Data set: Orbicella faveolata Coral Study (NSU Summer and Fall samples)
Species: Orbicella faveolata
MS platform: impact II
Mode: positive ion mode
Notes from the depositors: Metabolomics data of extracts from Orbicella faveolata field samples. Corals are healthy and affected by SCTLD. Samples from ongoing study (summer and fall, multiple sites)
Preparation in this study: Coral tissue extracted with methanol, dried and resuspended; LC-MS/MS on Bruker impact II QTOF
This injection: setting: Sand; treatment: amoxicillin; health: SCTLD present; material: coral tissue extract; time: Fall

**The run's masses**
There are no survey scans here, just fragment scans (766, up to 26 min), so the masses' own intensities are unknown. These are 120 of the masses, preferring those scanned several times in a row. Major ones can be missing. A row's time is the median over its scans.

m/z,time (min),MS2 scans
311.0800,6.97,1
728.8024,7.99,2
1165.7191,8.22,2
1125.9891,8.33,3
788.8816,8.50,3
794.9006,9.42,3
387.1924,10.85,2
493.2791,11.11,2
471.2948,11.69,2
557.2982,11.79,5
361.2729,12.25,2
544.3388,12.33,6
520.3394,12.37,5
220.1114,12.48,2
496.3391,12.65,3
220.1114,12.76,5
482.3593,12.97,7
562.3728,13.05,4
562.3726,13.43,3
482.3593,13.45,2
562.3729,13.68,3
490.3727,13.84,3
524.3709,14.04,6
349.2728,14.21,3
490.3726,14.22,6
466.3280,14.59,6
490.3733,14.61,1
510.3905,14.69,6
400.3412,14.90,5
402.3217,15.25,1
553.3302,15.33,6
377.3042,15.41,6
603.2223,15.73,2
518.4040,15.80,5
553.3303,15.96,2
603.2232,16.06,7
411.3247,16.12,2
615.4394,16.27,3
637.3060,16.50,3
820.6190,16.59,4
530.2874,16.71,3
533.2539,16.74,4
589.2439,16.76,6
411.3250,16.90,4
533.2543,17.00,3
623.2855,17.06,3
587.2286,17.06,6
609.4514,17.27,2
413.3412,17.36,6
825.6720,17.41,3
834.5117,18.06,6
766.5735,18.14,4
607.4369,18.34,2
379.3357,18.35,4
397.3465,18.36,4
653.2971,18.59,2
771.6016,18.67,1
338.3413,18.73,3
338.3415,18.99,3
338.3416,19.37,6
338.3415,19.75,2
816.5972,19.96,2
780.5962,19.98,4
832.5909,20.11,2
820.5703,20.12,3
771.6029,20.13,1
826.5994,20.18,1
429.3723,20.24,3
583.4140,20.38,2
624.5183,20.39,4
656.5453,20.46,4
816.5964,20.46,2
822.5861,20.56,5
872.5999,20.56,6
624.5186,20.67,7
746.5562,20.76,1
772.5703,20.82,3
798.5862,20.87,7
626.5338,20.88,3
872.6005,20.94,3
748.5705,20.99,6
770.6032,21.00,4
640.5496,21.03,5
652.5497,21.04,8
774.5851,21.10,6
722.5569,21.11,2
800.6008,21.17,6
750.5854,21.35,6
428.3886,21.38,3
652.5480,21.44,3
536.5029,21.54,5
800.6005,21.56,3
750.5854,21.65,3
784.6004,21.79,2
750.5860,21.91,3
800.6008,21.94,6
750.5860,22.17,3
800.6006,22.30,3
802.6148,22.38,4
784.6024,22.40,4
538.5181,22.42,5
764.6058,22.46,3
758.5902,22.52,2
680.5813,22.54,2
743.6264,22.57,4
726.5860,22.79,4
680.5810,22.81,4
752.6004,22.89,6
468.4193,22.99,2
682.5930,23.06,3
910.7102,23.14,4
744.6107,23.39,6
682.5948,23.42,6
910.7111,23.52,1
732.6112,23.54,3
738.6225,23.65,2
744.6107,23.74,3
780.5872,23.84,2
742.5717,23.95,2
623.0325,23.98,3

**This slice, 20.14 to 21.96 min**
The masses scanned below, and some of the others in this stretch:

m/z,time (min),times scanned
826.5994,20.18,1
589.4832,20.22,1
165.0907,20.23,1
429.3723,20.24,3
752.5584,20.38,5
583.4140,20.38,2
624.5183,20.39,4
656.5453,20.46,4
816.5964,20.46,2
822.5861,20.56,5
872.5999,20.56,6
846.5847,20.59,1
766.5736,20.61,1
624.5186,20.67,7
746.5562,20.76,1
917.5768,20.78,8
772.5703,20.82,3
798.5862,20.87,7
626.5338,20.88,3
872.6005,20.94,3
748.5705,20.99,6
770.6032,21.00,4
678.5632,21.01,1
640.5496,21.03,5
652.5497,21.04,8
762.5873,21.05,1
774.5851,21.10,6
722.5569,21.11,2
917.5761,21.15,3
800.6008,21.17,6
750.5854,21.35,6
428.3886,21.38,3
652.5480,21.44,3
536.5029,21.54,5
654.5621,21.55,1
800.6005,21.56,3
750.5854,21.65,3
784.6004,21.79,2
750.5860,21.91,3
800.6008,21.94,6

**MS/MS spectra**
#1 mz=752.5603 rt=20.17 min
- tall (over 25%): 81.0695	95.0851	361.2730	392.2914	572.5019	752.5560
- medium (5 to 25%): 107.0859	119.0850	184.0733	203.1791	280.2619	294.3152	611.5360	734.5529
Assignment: Tentative composition C43H79NO7P+. Class: Glycerophospholipids.
Annotated peaks: 81.0695 = C6H9+ | 95.0851 = C7H11+ | 107.0859 = C8H11+ | 119.0850 = C9H11+ | 203.1791 = C15H23+ | 280.2619 = C18H34NO+ | 294.3152 = C20H40N+ | 361.2730 = C23H37O3+ | 392.2914 = C20H43NO4P+ | 572.5019 = C37H66NO3+ | 611.5360 = C41H71O3+ | 752.5560 = precursor

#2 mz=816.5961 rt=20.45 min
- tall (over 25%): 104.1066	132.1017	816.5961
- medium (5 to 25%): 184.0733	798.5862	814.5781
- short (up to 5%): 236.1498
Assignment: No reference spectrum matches. Formula: undetermined. Precursor loses H2O to 798.5862. Fragments with one fitting formula: 132.1017 C6H14NO2+, 104.1066 C5H14NO+. Commonly read as 104.1066 (choline), though other structures fit.

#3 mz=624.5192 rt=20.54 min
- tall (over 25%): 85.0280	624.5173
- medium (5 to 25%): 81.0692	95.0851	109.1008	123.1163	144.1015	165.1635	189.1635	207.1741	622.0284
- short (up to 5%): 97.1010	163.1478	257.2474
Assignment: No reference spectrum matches. Tentative formulas, best first: C37H70NO6+ 0.73. Assuming C37H70NO6+: fragments: 257.2474 C16H33O2+, 207.1741 C14H23O+, 189.1635 C14H21+, 165.1635 C12H21+, 163.1478 C12H19+, 123.1163 C9H15+, 109.1008 C8H13+, 97.1010 C7H13+, 95.0851 C7H11+, 85.0280 C4H5O2+, 81.0692 C6H9+.

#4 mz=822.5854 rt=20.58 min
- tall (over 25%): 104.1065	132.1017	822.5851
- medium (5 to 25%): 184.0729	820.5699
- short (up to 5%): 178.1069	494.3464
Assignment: Tentative composition C50H80NO8+.
Annotated peaks: 104.1065 = C5H14NO+ | 132.1017 = C6H14NO2+ | 178.1069 = C7H16NO4+ | 822.5851 = precursor

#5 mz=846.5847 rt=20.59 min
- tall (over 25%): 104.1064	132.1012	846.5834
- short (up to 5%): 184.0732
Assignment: Tentative composition C52H80NO8+.
Annotated peaks: 104.1064 = C5H14NO+ | 132.1012 = C6H14NO2+ | 846.5834 = precursor

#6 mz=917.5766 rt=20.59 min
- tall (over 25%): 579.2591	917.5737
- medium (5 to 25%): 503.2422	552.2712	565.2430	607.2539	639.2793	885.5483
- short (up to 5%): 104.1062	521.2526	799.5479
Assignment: Tentative composition C56H77N4O7+.
Annotated peaks: 104.1062 = C5H14NO+ | 565.2430 = C33H33N4O5+ | 579.2591 = C34H35N4O5+ | 607.2539 = C35H35N4O6+ | 639.2793 = C36H39N4O7+ | 885.5483 = C55H73N4O6+ (CH4O lost) | 917.5737 = precursor
Possible structures for C56H76N4O7 [M+H]+ (probability): C=Cc1c(C)c2cc3nc(c4c5nc(cc6[nH]c(cc1[nH]2)c(C)c6CC)C(C)=C5C(=O)OC4(OC)C(=O)OC)C(CCC(=O)OCC=C(C)CCCC(C)CCCC(C)CCCC(C)C)C3C, p=0.50 | not listed, p=0.50

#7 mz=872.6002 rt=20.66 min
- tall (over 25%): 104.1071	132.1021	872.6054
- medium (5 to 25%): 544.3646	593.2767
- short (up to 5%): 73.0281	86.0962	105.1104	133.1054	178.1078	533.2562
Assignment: Tentative composition C54H82NO8+.
Annotated peaks: 86.0962 = C5H12N+ | 104.1071 = C5H14NO+ | 132.1021 = C6H14NO2+ | 872.6054 = precursor

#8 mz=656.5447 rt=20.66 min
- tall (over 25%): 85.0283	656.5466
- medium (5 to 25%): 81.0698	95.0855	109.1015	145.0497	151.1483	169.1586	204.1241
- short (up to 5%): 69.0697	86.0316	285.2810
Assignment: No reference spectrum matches. Formula: undetermined. Fragments with one fitting formula: 169.1586 C11H21O+, 151.1483 C11H19+, 109.1015 C8H13+, 95.0855 C7H11+, 85.0283 C4H5O2+, 81.0698 C6H9+.

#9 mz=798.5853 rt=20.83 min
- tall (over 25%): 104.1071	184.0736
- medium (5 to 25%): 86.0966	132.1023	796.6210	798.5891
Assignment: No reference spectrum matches. Formula: undetermined. Fragments with one fitting formula: 104.1071 C5H14NO+, 86.0966 C5H12N+. Commonly read as 104.1071 (choline), though other structures fit.

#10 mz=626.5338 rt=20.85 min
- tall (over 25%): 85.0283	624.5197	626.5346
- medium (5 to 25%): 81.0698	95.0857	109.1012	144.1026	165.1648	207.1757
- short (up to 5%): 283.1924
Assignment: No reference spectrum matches. Tentative formulas, best first: C37H72NO6+ 0.85. Assuming C37H72NO6+: assigned ions: 109.1012 C8H13+, 95.0857 C7H11+, 85.0283 C4H5O2+, 81.0698 C6H9+.

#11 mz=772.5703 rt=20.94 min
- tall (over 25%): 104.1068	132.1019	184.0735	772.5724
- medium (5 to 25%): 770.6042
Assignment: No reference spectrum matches. Formula: undetermined. Fragments with one fitting formula: 132.1019 C6H14NO2+, 104.1068 C5H14NO+. Commonly read as 104.1068 (choline), though other structures fit.

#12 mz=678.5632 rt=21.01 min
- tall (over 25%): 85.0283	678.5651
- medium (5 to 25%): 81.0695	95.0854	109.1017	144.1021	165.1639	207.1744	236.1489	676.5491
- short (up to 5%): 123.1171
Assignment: Tentative composition C41H76NO6+. A better scan would help confirm this.
Annotated peaks: 81.0695 = C6H9+ | 85.0283 = C4H5O2+ | 95.0854 = C7H11+ | 109.1017 = C8H13+ | 123.1171 = C9H15+ | 144.1021 = C7H14NO2+ | 165.1639 = C12H21+ | 207.1744 = C14H23O+ | 236.1489 = C10H22NO5+ | 678.5651 = precursor

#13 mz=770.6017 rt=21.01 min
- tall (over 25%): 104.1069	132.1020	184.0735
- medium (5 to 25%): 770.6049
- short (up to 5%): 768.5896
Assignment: Tentative composition C44H85NO7P+. Class: Glycerophospholipids.
Annotated peaks: 104.1069 = C5H14NO+ | 132.1020 = C6H14NO2+ | 770.6049 = precursor

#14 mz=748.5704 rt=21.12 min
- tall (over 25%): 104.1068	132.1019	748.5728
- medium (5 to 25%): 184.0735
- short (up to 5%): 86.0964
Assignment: Tentative composition C44H78NO8+.
Annotated peaks: 86.0964 = C5H12N+ | 104.1068 = C5H14NO+ | 132.1019 = C6H14NO2+ | 748.5728 = precursor

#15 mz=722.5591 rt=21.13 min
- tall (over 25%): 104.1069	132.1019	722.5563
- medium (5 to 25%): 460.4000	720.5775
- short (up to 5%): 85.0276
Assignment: Ion C42H76NO8+, likely [M+H]+ of C42H75NO8; structure open. Class: Glycerolipids.
Annotated peaks: 85.0276 = C4H5O2+ | 104.1069 = C5H14NO+ | 132.1019 = C6H14NO2+ | 460.4000 = C26H54NO5+ | 722.5563 = precursor

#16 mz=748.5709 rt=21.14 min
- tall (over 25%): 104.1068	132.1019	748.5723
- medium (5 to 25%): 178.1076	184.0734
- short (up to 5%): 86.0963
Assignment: Tentative composition C44H78NO8+.
Annotated peaks: 86.0963 = C5H12N+ | 104.1068 = C5H14NO+ | 132.1019 = C6H14NO2+ | 178.1076 = C7H16NO4+ | 748.5723 = precursor

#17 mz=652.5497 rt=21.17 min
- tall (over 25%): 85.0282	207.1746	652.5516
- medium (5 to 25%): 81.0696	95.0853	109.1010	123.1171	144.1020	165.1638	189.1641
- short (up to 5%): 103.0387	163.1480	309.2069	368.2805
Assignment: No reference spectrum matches. Tentative formulas, best first: C39H74NO6+ 0.88. Assuming C39H74NO6+: peaks explained: 207.1746 C14H23O+, 189.1641 C14H21+, 165.1638 C12H21+, 163.1480 C12H19+, 123.1171 C9H15+, 109.1010 C8H13+, 103.0387 C4H7O3+, 95.0853 C7H11+, 85.0282 C4H5O2+, 81.0696 C6H9+.

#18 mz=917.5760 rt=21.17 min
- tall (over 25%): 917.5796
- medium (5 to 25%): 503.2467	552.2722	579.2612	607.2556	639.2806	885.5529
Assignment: Tentatively C=Cc1c(C)c2cc3nc(c4c5nc(cc6[nH]c(cc1[nH]2)c(C)c6CC)C(C)=C5C(=O)OC4(OC)C(=O)OC)C(CCC(=O)OCC=C(C)CCCC(C)CCCC(C)CCCC(C)C)C3C or a related isomer (C56H76N4O7, [M+H]+). A better scan would help confirm this.
Annotated peaks: 552.2722 = C35H38NO5+ | 579.2612 = C34H35N4O5+ | 607.2556 = C35H35N4O6+ | 639.2806 = C36H39N4O7+ | 885.5529 = C55H73N4O6+ (CH4O lost) | 917.5796 = precursor

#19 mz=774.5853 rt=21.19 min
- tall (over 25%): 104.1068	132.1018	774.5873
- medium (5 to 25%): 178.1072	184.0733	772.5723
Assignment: Tentative composition C46H80NO8+.
Annotated peaks: 104.1068 = C5H14NO+ | 132.1018 = C6H14NO2+ | 178.1072 = C7H16NO4+ | 774.5873 = precursor

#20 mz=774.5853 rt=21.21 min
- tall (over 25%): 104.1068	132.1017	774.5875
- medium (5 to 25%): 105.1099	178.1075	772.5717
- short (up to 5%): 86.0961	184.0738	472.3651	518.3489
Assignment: Tentative composition C46H80NO8+.
Annotated peaks: 104.1068 = C5H14NO+ | 132.1017 = C6H14NO2+ | 178.1075 = C7H16NO4+ | 774.5875 = precursor

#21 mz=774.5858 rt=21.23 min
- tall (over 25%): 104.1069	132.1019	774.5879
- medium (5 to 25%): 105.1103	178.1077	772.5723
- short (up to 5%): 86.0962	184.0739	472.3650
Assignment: Tentative composition C46H80NO8+.
Annotated peaks: 86.0962 = C5H12N+ | 104.1069 = C5H14NO+ | 132.1019 = C6H14NO2+ | 178.1077 = C7H16NO4+ | 774.5879 = precursor

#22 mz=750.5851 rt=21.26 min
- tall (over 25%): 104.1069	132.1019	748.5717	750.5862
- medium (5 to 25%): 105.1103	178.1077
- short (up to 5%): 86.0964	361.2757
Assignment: Ion C44H80NO8+, likely [M+H]+ of C44H79NO8; structure open. Class: Glycerolipids.
Annotated peaks: 86.0964 = C5H12N+ | 104.1069 = C5H14NO+ | 132.1019 = C6H14NO2+ | 178.1077 = C7H16NO4+ | 750.5862 = precursor

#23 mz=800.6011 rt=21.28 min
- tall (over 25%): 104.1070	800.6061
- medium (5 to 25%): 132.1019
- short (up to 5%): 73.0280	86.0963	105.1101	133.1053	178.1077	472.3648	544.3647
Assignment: Lipid DGCC 16:0_22:6 (C48H81NO8, [M+H]+), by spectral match. Class: DGCC betaine lipid.
Annotated peaks: 104.1070 = C5H14NO+ | 132.1019 = C6H14NO2+ | 178.1077 = C7H16NO4+ | 800.6061 = precursor

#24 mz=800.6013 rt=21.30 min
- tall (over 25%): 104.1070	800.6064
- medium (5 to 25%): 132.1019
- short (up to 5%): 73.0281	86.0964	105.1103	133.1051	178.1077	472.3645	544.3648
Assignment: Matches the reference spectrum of DGCC 16:0_22:6: C48H81NO8, ion [M+H]+. Chain lengths come from the fragments; sn-positions and double-bond positions are open. Class: DGCC betaine lipid.
Annotated peaks: 104.1070 = C5H14NO+ | 132.1019 = C6H14NO2+ | 178.1077 = C7H16NO4+ | 800.6064 = precursor

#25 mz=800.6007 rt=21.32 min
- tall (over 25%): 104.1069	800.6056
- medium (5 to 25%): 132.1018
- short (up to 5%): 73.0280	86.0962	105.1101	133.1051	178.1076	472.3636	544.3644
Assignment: Tentative composition C48H82NO8+.
Annotated peaks: 86.0962 = C5H12N+ | 104.1069 = C5H14NO+ | 132.1018 = C6H14NO2+ | 178.1076 = C7H16NO4+ | 472.3636 = C26H50NO6+ | 800.6056 = precursor

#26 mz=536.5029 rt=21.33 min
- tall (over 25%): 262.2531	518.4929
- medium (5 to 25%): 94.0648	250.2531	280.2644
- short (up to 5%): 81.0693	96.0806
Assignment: Ion C34H66NO3+, likely [M+H]+ of C34H65NO3; structure open.
Annotated peaks: 81.0693 = C6H9+ | 94.0648 = C6H8N+ | 96.0806 = C6H10N+ | 250.2531 = C17H32N+ | 262.2531 = C18H32N+ | 518.4929 = C34H64NO2+ (H2O lost)

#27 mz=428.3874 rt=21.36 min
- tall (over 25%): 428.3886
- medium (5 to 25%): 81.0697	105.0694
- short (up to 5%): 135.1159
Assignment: Ion formula C29H50NO+; adduct and structure open.
Annotated peaks: 81.0697 = C6H9+ | 105.0694 = C8H9+ | 135.1159 = C10H15+ | 428.3886 = precursor

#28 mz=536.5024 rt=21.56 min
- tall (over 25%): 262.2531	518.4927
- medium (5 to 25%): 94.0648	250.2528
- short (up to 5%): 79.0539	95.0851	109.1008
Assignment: Ion C34H66NO3+, likely [M+H]+ of C34H65NO3; structure open.
Annotated peaks: 94.0648 = C6H8N+ | 250.2528 = C17H32N+ | 262.2531 = C18H32N+ | 518.4927 = C34H64NO2+ (H2O lost)

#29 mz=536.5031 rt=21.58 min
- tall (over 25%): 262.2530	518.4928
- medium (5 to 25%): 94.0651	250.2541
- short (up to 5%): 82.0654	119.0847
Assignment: Ion C34H66NO3+, likely [M+H]+ of C34H65NO3; structure open.
Annotated peaks: 94.0651 = C6H8N+ | 262.2530 = C18H32N+ | 518.4928 = C34H64NO2+ (H2O lost)

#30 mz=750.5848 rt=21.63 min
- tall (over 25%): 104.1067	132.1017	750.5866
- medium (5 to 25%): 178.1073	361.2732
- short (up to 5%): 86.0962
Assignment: Ion formula C44H80NO8+; adduct and structure open.
Annotated peaks: 104.1067 = C5H14NO+ | 132.1017 = C6H14NO2+ | 178.1073 = C7H16NO4+ | 361.2732 = C23H37O3+ | 750.5866 = precursor

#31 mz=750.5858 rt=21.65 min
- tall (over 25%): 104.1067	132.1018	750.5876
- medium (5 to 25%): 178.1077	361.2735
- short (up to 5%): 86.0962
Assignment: Ion formula C44H80NO8+; adduct and structure open. Class: Glycerolipids.
Annotated peaks: 86.0962 = C5H12N+ | 104.1067 = C5H14NO+ | 132.1018 = C6H14NO2+ | 178.1077 = C7H16NO4+ | 361.2735 = C23H37O3+ | 750.5876 = precursor

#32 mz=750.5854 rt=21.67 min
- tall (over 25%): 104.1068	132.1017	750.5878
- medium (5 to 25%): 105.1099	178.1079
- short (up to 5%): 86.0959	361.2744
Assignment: Ion formula C44H80NO8+; adduct and structure open. Class: Glycerolipids.
Annotated peaks: 86.0959 = C5H12N+ | 104.1068 = C5H14NO+ | 132.1017 = C6H14NO2+ | 750.5878 = precursor

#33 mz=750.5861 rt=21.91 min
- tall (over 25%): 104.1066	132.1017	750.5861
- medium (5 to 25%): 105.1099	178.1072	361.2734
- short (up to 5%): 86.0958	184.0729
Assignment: Ion formula C44H80NO8+; adduct and structure open. Class: Glycerolipids.
Annotated peaks: 86.0958 = C5H12N+ | 104.1066 = C5H14NO+ | 132.1017 = C6H14NO2+ | 178.1072 = C7H16NO4+ | 361.2734 = C23H37O3+ | 750.5861 = precursor

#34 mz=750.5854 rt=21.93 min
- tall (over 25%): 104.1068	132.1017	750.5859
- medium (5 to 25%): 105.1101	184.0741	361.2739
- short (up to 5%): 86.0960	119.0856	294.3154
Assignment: Ion formula C44H80NO8+; adduct and structure open. Class: Glycerolipids.
Annotated peaks: 104.1068 = C5H14NO+ | 132.1017 = C6H14NO2+ | 361.2739 = C23H37O3+ | 750.5859 = precursor

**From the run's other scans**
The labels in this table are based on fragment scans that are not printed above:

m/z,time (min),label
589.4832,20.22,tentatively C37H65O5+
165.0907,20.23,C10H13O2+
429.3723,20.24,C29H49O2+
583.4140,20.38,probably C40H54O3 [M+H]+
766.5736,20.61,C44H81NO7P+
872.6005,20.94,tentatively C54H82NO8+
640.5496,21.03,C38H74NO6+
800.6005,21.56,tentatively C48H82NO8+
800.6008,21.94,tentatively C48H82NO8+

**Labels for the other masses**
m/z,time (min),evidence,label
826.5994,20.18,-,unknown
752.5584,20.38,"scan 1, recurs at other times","tentatively C43H79NO7P+ (perhaps background, or a peak's tail)"
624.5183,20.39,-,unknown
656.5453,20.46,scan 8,unknown
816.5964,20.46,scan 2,unknown
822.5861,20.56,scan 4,tentatively C50H80NO8+
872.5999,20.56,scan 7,tentatively C54H82NO8+
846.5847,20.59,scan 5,tentatively C52H80NO8+
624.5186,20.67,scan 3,unknown
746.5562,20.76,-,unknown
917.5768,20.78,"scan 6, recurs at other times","tentatively C56H77N4O7+ (perhaps background, or a peak's tail)"
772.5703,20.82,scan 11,unknown
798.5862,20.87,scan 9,unknown
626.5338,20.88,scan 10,unknown
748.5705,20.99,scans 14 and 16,tentatively C44H78NO8+
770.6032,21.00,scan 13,tentatively C44H85NO7P+
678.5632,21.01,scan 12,tentatively C41H76NO6+
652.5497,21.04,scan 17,unknown
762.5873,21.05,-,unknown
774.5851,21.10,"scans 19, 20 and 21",tentatively C46H80NO8+
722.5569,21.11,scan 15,probably C42H75NO8 [M+H]+
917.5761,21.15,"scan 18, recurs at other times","tentatively C=Cc1c(C)c2cc3nc(c4c5nc(cc6[nH]c(cc1[nH]2)c(C)c6CC)C(C)=C5C(=O)OC4(OC)C(=O)OC)C(CCC(=O)OCC=C(C)CCCC(C)CCCC(C)CCCC(C)C)C3C or an isomer, C56H76N4O7 [M+H]+ (perhaps background, or a peak's tail)"
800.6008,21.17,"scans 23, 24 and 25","putatively DGCC 16:0_22:6, C48H81NO8 [M+H]+"
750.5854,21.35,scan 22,probably C44H79NO8 [M+H]+
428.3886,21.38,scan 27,C29H50NO+
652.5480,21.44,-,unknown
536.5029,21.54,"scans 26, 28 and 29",probably C34H65NO3 [M+H]+
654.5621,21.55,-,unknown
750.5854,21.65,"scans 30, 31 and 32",C44H80NO8+
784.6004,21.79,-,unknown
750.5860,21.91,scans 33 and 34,C44H80NO8+